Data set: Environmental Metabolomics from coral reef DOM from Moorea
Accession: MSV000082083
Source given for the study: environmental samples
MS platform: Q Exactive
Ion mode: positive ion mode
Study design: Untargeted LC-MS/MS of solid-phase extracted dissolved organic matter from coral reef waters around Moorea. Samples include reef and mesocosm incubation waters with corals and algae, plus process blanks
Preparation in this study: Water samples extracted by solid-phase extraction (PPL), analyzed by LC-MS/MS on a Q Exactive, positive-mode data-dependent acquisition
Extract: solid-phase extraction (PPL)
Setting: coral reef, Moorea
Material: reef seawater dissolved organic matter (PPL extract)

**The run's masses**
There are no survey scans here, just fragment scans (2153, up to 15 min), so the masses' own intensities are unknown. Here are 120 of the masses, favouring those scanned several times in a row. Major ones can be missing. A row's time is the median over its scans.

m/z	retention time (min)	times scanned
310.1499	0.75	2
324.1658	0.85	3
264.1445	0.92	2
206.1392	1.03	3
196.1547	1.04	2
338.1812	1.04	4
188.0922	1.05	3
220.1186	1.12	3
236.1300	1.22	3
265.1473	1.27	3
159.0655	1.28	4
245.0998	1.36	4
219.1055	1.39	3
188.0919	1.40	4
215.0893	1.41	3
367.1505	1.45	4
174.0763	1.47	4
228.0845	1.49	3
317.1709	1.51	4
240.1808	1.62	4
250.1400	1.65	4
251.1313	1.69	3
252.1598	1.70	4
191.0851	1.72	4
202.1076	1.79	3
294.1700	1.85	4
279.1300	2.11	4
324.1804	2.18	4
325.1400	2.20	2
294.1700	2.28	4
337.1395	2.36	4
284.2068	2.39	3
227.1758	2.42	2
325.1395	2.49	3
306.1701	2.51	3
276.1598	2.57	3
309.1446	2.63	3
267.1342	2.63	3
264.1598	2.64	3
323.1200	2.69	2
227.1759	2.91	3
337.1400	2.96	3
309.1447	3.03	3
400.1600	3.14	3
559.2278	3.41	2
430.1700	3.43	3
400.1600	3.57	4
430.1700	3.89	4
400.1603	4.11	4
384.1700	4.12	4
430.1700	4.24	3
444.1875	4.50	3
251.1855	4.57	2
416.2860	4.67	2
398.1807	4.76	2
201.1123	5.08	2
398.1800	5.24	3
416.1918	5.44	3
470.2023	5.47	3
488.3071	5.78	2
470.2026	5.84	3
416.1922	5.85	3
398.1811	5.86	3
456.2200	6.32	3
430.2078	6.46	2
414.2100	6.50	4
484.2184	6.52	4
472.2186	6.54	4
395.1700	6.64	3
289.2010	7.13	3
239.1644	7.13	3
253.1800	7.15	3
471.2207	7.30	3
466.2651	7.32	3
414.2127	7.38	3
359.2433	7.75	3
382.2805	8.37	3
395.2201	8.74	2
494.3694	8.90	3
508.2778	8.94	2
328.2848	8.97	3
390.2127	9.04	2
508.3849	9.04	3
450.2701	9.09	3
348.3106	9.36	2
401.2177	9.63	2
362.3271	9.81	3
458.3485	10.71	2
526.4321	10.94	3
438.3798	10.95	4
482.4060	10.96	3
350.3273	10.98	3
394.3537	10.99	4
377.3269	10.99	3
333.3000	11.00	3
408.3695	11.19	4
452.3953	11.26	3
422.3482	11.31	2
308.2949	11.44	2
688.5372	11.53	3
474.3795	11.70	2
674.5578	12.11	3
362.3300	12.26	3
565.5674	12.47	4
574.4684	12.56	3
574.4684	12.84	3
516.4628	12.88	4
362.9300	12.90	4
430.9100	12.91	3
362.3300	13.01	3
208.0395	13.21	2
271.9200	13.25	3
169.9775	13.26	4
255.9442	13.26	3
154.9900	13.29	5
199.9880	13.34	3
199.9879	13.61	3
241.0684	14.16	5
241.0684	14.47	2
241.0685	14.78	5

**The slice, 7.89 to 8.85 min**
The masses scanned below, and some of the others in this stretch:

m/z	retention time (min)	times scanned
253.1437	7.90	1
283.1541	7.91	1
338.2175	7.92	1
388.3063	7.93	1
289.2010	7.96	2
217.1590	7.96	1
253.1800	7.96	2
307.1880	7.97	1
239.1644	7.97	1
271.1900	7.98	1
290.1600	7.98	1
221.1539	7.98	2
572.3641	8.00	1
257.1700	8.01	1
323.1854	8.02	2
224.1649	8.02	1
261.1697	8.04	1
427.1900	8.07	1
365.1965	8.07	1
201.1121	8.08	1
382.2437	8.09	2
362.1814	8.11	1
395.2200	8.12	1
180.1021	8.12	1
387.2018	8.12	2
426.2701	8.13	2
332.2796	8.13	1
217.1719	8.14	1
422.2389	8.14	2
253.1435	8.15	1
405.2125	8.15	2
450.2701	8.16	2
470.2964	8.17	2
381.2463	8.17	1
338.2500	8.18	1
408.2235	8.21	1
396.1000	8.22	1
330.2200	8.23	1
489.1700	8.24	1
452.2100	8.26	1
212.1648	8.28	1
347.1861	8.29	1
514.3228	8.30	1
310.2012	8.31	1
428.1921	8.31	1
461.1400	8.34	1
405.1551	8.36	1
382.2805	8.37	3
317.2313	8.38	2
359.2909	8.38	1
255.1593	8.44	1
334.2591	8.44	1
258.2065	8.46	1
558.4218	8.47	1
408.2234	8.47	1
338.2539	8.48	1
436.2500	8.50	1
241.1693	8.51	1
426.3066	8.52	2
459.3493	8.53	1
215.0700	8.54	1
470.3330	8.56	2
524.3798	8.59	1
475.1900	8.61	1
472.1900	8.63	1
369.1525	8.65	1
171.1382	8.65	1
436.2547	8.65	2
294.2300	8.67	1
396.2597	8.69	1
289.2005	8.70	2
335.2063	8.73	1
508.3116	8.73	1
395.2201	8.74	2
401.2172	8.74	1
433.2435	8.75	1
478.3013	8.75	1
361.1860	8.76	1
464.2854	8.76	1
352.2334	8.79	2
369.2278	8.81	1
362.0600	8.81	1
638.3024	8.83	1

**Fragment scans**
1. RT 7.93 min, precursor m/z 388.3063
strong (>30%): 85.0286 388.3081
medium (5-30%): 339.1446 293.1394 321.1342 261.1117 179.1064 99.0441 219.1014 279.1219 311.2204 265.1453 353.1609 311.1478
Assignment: Ion formula probably C21H42NO5+.

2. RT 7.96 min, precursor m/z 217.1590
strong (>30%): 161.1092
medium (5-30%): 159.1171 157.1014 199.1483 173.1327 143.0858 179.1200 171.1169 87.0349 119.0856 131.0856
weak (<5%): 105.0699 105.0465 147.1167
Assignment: Ion formula C15H21O+; adduct and structure open.

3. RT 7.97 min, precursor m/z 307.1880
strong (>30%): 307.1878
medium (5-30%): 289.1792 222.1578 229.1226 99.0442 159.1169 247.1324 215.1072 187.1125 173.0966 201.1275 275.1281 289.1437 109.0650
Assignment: Ion formula probably C16H28NaO4+. This spectrum alone may not be enough to confirm it.
Assigned peaks: 99.0442 = C5H7O2+ | 109.0650 = C7H9O+ | 159.1169 = C12H15+ | 187.1125 = C13H15O+ | 201.1275 = C14H17O+ | 307.1878 = C16H28NaO4+ precursor

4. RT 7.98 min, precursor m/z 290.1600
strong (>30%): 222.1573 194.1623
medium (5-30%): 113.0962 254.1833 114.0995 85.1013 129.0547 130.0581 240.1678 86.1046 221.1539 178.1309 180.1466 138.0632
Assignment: Ion formula C13H24NO6+; adduct and structure open. This scan alone may not settle the call. Much of the strong signal is not assigned to this ion.

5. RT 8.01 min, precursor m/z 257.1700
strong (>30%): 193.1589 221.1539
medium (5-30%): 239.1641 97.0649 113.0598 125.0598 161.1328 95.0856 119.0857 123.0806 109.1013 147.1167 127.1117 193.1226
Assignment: Low-mass fragments fit 127.1117 C8H15O+, 123.0806 C8H11O+, 109.1013 C8H13+, 97.0649 C6H9O+, 95.0856 C7H11+.

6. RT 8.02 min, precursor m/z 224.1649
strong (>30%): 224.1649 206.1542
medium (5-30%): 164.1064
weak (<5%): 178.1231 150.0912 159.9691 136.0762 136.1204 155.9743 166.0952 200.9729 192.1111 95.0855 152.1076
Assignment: Likely formula C13H21NO2 ([M+H]+, ion C13H22NO2+).
Assigned peaks: 136.0762 = C8H10NO+ (loss of C5H12O) | 150.0912 = C9H12NO+ (loss of C4H10O) | 164.1064 = C10H14NO+ (loss of C3H8O) | 178.1231 = C11H16NO+ (loss of C2H6O) | 206.1542 = C13H20NO+ (loss of H2O) | 224.1649 = C13H22NO2+ precursor

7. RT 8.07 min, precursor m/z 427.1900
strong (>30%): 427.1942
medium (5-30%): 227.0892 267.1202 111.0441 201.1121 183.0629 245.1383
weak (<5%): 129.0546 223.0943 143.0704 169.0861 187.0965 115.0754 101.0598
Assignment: Low-mass fragments fit 143.0704 C7H11O3+, 129.0546 C6H9O3+, 115.0754 C6H11O2+, 111.0441 C6H7O2+, 101.0598 C5H9O2+.

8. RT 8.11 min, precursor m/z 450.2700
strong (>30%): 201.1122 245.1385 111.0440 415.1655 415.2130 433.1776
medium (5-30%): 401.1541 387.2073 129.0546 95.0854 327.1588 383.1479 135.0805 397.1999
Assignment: Ion formula probably C21H40NO9+.
Assigned peaks: 95.0854 = C7H11+ | 111.0440 = C6H7O2+ | 129.0546 = C6H9O3+ | 135.0805 = C9H11O+ | 201.1122 = C10H17O4+ | 245.1385 = C12H21O5+

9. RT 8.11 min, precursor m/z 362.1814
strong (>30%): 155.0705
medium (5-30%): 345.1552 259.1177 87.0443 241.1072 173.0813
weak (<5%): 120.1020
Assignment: Tentatively CC1CC(=O)OC(C)CC(=O)OC(C)CC(=O)OC(C)CC(=O)O1 (C16H24O8, [M+NH4]+).
Assigned peaks: 87.0443 = C4H7O2+ | 155.0705 = C8H11O3+ | 173.0813 = C8H13O4+ | 241.1072 = C12H17O5+ | 259.1177 = C12H19O6+ | 345.1552 = C16H25O8+ (loss of NH3)
Structure candidates for C16H24O8 [M+NH4]+, most likely first: CC1CC(=O)OC(C)CC(=O)OC(C)CC(=O)OC(C)CC(=O)O1 (0.60) | not listed (0.40)

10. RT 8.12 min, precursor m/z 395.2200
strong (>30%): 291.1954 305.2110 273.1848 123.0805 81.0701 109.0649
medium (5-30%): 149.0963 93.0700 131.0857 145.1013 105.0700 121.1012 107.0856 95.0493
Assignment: Low-mass fragments fit 149.0963 C10H13O+, 145.1013 C11H13+, 131.0857 C10H11+, 123.0805 C8H11O+, 121.1012 C9H13+, 109.0649 C7H9O+, 107.0856 C8H11+, 105.0700 C8H9+, 95.0493 C6H7O+, 93.0700 C7H9+, 81.0701 C6H9+. Tentative formulas, best first: C23H32NaO4+ 0.10.

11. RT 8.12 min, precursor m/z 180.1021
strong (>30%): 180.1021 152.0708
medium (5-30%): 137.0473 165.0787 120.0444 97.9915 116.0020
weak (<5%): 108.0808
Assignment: Tentatively ethyl 4-(methylamino)benzoate, CCOC(=O)c1ccc(NC)cc1 (C10H13NO2, [M+H]+).
Assigned peaks: 120.0444 = C7H6NO+ (loss of C3H8O) | 137.0473 = C7H7NO2+• | 152.0708 = C8H10NO2+ (loss of C2H4) | 165.0787 = C9H11NO2+• | 180.1021 = C10H14NO2+ precursor
Structure candidates for C10H13NO2 [M+H]+, most likely first: ethyl 4-(methylamino)benzoate, CCOC(=O)c1ccc(NC)cc1 (0.54) | not listed (0.46)

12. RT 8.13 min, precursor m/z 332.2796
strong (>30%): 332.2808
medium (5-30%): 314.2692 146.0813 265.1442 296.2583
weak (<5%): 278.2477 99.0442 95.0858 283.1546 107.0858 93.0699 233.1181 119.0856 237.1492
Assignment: Ion formula probably C18H38NO4+.
Assigned peaks: 93.0699 = C7H9+ | 95.0858 = C7H11+ | 99.0442 = C5H7O2+ | 107.0858 = C8H11+ | 119.0856 = C9H11+ | 146.0813 = C6H12NO3+ | 278.2477 = C18H32NO+ (loss of 3 H2O) | 296.2583 = C18H34NO2+ (loss of 2 H2O) | 314.2692 = C18H36NO3+ (loss of H2O) | 332.2808 = C18H38NO4+ precursor

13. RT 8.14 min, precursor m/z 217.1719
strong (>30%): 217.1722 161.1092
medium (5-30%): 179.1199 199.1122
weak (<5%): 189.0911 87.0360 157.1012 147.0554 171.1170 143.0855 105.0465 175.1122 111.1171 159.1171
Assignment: Mass differences fit C4H8 to 161.1092.

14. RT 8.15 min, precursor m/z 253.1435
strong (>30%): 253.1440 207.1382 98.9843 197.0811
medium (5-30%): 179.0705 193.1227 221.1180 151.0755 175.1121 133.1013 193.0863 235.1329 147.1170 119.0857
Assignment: Likely formula C14H20O4 ([M+H]+, ion C14H21O4+).
Assigned peaks: 119.0857 = C9H11+ | 133.1013 = C10H13+ | 147.1170 = C11H15+ | 151.0755 = C9H11O2+ | 175.1121 = C12H15O+ (loss of C2H6O3) | 179.0705 = C10H11O3+ (loss of C4H10O) | 193.0863 = C11H13O3+ (loss of C3H8O) | 193.1227 = C12H17O2+ (loss of C2H4O2) | 197.0811 = C10H13O4+ (loss of C4H8) | 207.1382 = C13H19O2+ (loss of CH2O2) | 221.1180 = C13H17O3+ (loss of CH4O) | 235.1329 = C14H19O3+ (loss of H2O) | 253.1440 = C14H21O4+ precursor

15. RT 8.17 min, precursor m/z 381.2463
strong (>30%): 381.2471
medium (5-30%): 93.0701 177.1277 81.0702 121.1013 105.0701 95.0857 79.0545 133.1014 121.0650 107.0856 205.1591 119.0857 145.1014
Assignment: Low-mass fragments fit 145.1014 C11H13+, 133.1014 C10H13+, 121.1013 C9H13+, 121.0650 C8H9O+, 119.0857 C9H11+, 107.0856 C8H11+, 105.0701 C8H9+, 95.0857 C7H11+, 93.0701 C7H9+, 81.0702 C6H9+, 79.0545 C6H7+. Tentative formulas, best first: C22H37O3S+ 0.49.

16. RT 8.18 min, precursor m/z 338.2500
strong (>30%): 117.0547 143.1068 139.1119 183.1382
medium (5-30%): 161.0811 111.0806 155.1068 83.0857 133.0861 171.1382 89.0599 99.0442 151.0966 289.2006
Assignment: Low-mass fragments fit 139.1119 C9H15O+, 133.0861 C6H13O3+, 117.0547 C5H9O3+, 111.0806 C7H11O+, 99.0442 C5H7O2+, 89.0599 C4H9O2+, 83.0857 C6H11+.

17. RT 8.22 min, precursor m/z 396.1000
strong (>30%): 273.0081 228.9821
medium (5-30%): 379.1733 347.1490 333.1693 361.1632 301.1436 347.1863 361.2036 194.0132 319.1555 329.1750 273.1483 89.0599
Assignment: Low-mass fragments fit 89.0599 C4H9O2+.

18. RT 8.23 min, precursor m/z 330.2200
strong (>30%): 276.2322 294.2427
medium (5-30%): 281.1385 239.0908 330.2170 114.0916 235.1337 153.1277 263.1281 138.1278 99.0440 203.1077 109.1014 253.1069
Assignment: Mass differences fit HCl to 294.2427. Low-mass fragments fit 153.1277 C10H17O+, 138.1278 C9H16N+, 114.0916 C6H12NO+, 109.1014 C8H13+, 99.0440 C5H7O2+.

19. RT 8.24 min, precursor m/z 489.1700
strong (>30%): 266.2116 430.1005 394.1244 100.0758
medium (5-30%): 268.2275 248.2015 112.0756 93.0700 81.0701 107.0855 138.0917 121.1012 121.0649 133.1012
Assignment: Low-mass fragments fit 138.0917 C8H12NO+, 133.1012 C10H13+, 121.1012 C9H13+, 121.0649 C8H9O+, 112.0756 C6H10NO+, 107.0855 C8H11+, 100.0758 C5H10NO+, 93.0700 C7H9+, 81.0701 C6H9+.

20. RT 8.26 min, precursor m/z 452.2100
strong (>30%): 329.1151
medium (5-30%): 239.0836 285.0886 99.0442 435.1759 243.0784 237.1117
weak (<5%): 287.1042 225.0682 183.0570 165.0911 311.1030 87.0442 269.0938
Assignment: Ion formula probably C24H27FN5O3+.
Assigned peaks: 99.0442 = C5H7O2+ | 165.0911 = C10H13O2+ | 183.0570 = C8H8FN2O2+ | 225.0682 = C10H10FN2O3+ | 239.0836 = C11H12FN2O3+ | 329.1151 = C20H15N3O2+•

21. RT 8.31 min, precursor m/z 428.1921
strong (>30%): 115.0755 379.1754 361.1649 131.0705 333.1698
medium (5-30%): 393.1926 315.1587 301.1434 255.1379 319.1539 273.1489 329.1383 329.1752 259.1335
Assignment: Tentative formulas, best first: C20H30NO9+ 0.82. The first would be C20H26O9 as [M+NH4]+. Under C20H30NO9+: fragment formulas: 333.1698 C19H25O5+, 329.1383 C19H21O5+, 319.1539 C18H23O5+, 315.1587 C19H23O4+, 301.1434 C18H21O4+, 273.1489 C17H21O3+, 259.1335 C16H19O3+, 255.1379 C17H19O2+, 131.0705 C6H11O3+, 115.0755 C6H11O2+.

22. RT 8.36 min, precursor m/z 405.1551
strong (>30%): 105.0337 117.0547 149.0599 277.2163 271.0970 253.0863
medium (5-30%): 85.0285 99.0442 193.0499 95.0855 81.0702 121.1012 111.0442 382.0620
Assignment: Ion formula probably C21H25O8+.
Assigned peaks: 81.0702 = C6H9+ | 85.0285 = C4H5O2+ | 95.0855 = C7H11+ | 99.0442 = C5H7O2+ | 105.0337 = C7H5O+ | 111.0442 = C6H7O2+ | 117.0547 = C5H9O3+ | 121.1012 = C9H13+ | 149.0599 = C9H9O2+ | 193.0499 = C10H9O4+ | 253.0863 = C16H13O3+ | 271.0970 = C16H15O4+

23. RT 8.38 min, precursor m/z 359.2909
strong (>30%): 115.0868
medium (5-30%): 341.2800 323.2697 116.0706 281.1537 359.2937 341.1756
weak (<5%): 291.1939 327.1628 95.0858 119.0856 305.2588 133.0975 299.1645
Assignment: Tentatively 3-hydroxytetradecanoyl ornithine, CCCCCCCCCCCC(O)CC(=O)NC(CCCN)C(=O)O or a related isomer (C19H38N2O4, [M+H]+).
Assigned peaks: 115.0868 = C5H11N2O+ | 116.0706 = C5H10NO2+ | 323.2697 = C19H35N2O2+ (loss of 2 H2O) | 341.2800 = C19H37N2O3+ (loss of H2O) | 359.2937 = C19H39N2O4+ precursor

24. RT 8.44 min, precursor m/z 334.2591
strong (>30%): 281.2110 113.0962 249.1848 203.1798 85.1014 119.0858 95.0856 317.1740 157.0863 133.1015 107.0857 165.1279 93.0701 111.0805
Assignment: Likely formula C17H32O5 ([M+NH4]+, ion C17H36NO5+).
Assigned peaks: 85.1014 = C6H13+ | 93.0701 = C7H9+ | 95.0856 = C7H11+ | 107.0857 = C8H11+ | 111.0805 = C7H11O+ | 113.0962 = C7H13O+ | 119.0858 = C9H11+ | 133.1015 = C10H13+ | 157.0863 = C8H13O3+ | 165.1279 = C11H17O+ | 203.1798 = C15H23+ | 249.1848 = C16H25O2+ | 281.2110 = C17H29O3+ (loss of 2 H2O + NH3)

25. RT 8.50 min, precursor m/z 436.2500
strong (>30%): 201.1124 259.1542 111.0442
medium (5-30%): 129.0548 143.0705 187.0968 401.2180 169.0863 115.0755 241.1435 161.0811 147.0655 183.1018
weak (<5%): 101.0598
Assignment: Low-mass fragments fit 161.0811 C7H13O4+, 147.0655 C6H11O4+, 143.0705 C7H11O3+, 129.0548 C6H9O3+, 115.0755 C6H11O2+, 111.0442 C6H7O2+.

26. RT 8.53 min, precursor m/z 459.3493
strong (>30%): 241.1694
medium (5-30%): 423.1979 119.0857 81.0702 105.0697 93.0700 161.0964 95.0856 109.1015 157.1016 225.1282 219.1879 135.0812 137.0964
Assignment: Low-mass fragments fit 157.1016 C12H13+, 137.0964 C9H13O+, 135.0812 C9H11O+, 119.0857 C9H11+, 109.1015 C8H13+, 105.0697 C8H9+, 95.0856 C7H11+, 93.0700 C7H9+, 81.0702 C6H9+.

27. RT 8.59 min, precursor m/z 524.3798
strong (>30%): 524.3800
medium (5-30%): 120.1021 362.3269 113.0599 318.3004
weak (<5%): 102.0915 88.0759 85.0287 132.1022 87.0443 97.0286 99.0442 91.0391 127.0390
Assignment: Mass differences fit C6H10O5 to 362.3269. Tentative formulas, best first: C26H54NO9+ 0.86. Under C26H54NO9+: peaks explained: 362.3269 C20H44NO4+, 318.3004 C18H40NO3+, 127.0390 C6H7O3+, 113.0599 C6H9O2+, 99.0442 C5H7O2+, 97.0286 C5H5O2+, 91.0391 C3H7O3+, 87.0443 C4H7O2+, 85.0287 C4H5O2+.

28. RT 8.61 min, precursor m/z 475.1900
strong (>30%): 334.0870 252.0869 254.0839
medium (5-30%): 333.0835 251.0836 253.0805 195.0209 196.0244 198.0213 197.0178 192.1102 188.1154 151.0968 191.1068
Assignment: Low-mass fragments fit 151.0968 C6H15O4+.

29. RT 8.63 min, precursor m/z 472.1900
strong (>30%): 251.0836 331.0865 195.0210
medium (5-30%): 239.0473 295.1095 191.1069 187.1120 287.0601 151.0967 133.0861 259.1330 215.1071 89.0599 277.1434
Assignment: Low-mass fragments fit 151.0967 C6H15O4+, 133.0861 C6H13O3+, 89.0599 C4H9O2+.

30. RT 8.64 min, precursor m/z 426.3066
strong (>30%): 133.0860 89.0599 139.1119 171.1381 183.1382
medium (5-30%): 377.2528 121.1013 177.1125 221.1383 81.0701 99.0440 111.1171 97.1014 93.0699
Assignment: Likely formula C20H40O8 ([M+NH4]+, ion C20H44NO8+).
Assigned peaks: 81.0701 = C6H9+ | 89.0599 = C4H9O2+ | 93.0699 = C7H9+ | 97.1014 = C7H13+ | 99.0440 = C5H7O2+ | 111.1171 = C8H15+ | 121.1013 = C9H13+ | 133.0860 = C6H13O3+ | 139.1119 = C9H15O+ | 171.1381 = C10H19O2+ | 177.1125 = C8H17O4+ | 183.1382 = C11H19O2+ | 221.1383 = C10H21O5+ | 377.2528 = C19H37O7+

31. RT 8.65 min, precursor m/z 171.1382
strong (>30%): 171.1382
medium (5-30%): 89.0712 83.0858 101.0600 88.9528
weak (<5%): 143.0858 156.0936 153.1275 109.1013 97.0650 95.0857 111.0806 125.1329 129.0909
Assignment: Likely formula C10H18O2 ([M+H]+, ion C10H19O2+).

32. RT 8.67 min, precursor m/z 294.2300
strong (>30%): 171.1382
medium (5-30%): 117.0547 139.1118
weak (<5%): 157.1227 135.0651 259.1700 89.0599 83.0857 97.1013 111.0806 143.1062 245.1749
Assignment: Not annotated.

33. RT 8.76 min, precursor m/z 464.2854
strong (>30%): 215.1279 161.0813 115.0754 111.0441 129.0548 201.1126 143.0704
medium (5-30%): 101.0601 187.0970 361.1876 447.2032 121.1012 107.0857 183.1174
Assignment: Tentative formulas, best first: C22H42NO9+ 0.68; C26H42NO4S+ 0.10. The first would be C22H38O9 as [M+NH4]+. Under C22H42NO9+: assigned ions: 361.1876 C17H29O8+, 215.1279 C11H19O4+, 201.1126 C10H17O4+, 187.0970 C9H15O4+, 183.1174 C14H15+, 161.0813 C7H13O4+, 143.0704 C7H11O3+, 129.0548 C6H9O3+, 121.1012 C9H13+, 115.0754 C6H11O2+, 111.0441 C6H7O2+, 107.0857 C8H11+, 101.0601 C5H9O2+.

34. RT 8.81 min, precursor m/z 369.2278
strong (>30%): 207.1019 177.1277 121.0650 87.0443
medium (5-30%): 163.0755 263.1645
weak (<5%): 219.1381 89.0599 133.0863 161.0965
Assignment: [M+H]+ of C20H32O6, probably Cc1cc(CCC(=O)OCCOCCOCCO)cc(C(C)(C)C)c1O.
Assigned peaks: 87.0443 = C4H7O2+ | 121.0650 = C8H9O+ | 163.0755 = C10H11O2+ | 177.1277 = C12H17O+ (piece *Cc1cc(C)c(O)c(C(C)(C)C)c1) | 207.1019 = C12H15O3+ | 219.1381 = C14H19O2+ (piece *C(=O)CCc1cc(C)c(O)c(C(C)(C)C)c1) | 263.1645 = C16H23O3+ (piece *CCOC(=O)CCc1cc(C)c(O)c(C(C)(C)C)c1)
Structure candidates for C20H32O6 [M+H]+, most likely first: Cc1cc(CCC(=O)OCCOCCOCCO)cc(C(C)(C)C)c1O (0.72) | not listed (0.28)

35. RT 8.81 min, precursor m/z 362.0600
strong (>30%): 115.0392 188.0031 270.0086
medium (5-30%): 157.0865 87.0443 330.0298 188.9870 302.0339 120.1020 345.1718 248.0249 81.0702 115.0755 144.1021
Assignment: Low-mass fragments fit 157.0865 C8H13O3+, 144.1021 C7H14NO2+, 120.1020 C5H14NO2+, 115.0755 C6H11O2+, 115.0392 C5H7O3+, 87.0443 C4H7O2+, 81.0702 C6H9+.

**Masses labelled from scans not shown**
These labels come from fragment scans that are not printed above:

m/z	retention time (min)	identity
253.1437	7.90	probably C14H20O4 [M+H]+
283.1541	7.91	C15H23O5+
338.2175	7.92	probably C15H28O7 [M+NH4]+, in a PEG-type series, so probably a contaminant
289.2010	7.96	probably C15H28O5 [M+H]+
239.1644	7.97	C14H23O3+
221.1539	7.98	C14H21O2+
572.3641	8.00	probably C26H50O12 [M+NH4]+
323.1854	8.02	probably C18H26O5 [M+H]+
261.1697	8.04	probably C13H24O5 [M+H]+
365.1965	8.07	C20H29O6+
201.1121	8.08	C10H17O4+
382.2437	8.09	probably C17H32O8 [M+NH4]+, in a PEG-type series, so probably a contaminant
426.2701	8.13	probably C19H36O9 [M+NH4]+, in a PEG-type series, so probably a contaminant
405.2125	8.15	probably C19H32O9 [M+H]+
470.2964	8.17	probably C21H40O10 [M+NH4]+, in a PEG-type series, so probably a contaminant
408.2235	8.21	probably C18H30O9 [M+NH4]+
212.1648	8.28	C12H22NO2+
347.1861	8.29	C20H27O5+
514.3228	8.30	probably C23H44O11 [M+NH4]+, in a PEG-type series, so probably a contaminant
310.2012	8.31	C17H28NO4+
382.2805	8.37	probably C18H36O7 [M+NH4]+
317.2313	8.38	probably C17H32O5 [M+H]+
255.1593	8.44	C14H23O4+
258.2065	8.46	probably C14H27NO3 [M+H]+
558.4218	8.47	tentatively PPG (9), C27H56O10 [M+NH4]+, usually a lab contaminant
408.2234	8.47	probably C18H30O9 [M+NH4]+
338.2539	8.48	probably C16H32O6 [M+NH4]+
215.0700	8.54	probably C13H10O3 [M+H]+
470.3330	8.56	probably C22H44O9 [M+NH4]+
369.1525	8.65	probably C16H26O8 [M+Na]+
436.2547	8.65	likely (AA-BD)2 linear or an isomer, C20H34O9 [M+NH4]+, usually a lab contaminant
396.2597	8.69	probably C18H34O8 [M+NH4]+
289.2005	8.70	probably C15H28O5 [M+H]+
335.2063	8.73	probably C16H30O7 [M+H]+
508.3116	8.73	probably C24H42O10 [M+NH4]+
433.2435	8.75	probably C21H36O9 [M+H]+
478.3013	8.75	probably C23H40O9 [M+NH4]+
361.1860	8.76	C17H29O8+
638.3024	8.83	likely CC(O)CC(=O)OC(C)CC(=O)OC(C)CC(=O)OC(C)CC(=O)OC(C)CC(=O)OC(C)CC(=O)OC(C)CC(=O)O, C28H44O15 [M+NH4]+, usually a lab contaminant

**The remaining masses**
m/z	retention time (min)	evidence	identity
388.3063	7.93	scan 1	tentatively C21H42NO5+
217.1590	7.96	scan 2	probably C15H21O+
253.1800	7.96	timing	probably [M+H-2H2O]+ of the molecule that gives 289.2010 (C15H28O5)
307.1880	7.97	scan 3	tentatively C16H28NaO4+
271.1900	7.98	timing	probably [M+H-H2O]+ of the molecule that gives 289.2010 (C15H28O5)
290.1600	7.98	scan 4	probably C13H24NO6+ (the spectrum may be mixed)
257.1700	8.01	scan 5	unknown
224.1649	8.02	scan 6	probably C13H21NO2 [M+H]+
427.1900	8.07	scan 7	unknown
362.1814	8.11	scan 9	tentatively CC1CC(=O)OC(C)CC(=O)OC(C)CC(=O)OC(C)CC(=O)O1, C16H24O8 [M+NH4]+
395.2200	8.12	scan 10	unknown
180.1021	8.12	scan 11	tentatively ethyl 4-(methylamino)benzoate, C10H13NO2 [M+H]+
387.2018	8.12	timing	probably [M+H-H2O]+ of the molecule that gives 405.2125 (C19H32O9)
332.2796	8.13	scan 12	tentatively C18H38NO4+
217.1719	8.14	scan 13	unknown
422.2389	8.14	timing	probably [M+NH4]+ of the molecule that gives 405.2125 (C19H32O9)
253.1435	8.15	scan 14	probably C14H20O4 [M+H]+
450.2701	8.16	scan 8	tentatively C21H40NO9+
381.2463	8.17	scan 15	unknown
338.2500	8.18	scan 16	unknown
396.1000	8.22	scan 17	unknown
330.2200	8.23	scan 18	unknown
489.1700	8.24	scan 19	unknown
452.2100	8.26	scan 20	tentatively C24H27FN5O3+
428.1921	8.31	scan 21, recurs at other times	unknown (perhaps background, or a peak's tail)
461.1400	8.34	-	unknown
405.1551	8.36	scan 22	tentatively C21H25O8+
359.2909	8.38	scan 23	tentatively 3-hydroxytetradecanoyl ornithine or an isomer, C19H38N2O4 [M+H]+
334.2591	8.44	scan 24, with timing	probably [M+NH4]+ of the molecule that gives 317.2313 (C17H32O5)
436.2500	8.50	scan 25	unknown
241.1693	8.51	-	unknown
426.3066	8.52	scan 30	probably C20H40O8 [M+NH4]+
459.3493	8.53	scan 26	unknown
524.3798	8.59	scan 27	unknown
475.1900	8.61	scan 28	unknown
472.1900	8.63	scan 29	unknown
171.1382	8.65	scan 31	probably C10H18O2 [M+H]+
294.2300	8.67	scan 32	unknown
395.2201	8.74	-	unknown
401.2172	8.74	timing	probably [M+H-H2O]+ of the molecule that gives 436.2547 (likely (AA-BD)2 linear or an isomer), usually a lab contaminant
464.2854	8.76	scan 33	unknown
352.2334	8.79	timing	probably [M+NH4]+ of the molecule that gives 335.2063 (C16H30O7)
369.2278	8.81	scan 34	likely Cc1cc(CCC(=O)OCCOCCOCCO)cc(C(C)(C)C)c1O, C20H32O6 [M+H]+, usually a lab contaminant
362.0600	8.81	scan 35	unknown

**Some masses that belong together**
- At 7.96 min, 3 masses probably come from one molecule, C15H28O5: 289.2010 [M+H]+, 271.1900 [M+H-H2O]+ and 253.1800 [M+H-2H2O]+.
- At 8.15 min, 3 masses probably come from one molecule, C19H32O9: 405.2125 [M+H]+, 422.2389 [M+NH4]+ and 387.2018 [M+H-H2O]+.
- At 8.38 min, 2 masses probably come from one molecule, C17H32O5: 317.2313 [M+H]+ and 334.2591 [M+NH4]+.
- At 8.65 min, 2 masses probably come from one molecule, likely (AA-BD)2 linear or an isomer (C20H34O9), usually a lab contaminant: 436.2547 [M+NH4]+ and 401.2172 [M+H-H2O]+.
- At 8.73 min, 2 masses probably come from one molecule, C16H30O7: 335.2063 [M+H]+ and 352.2334 [M+NH4]+.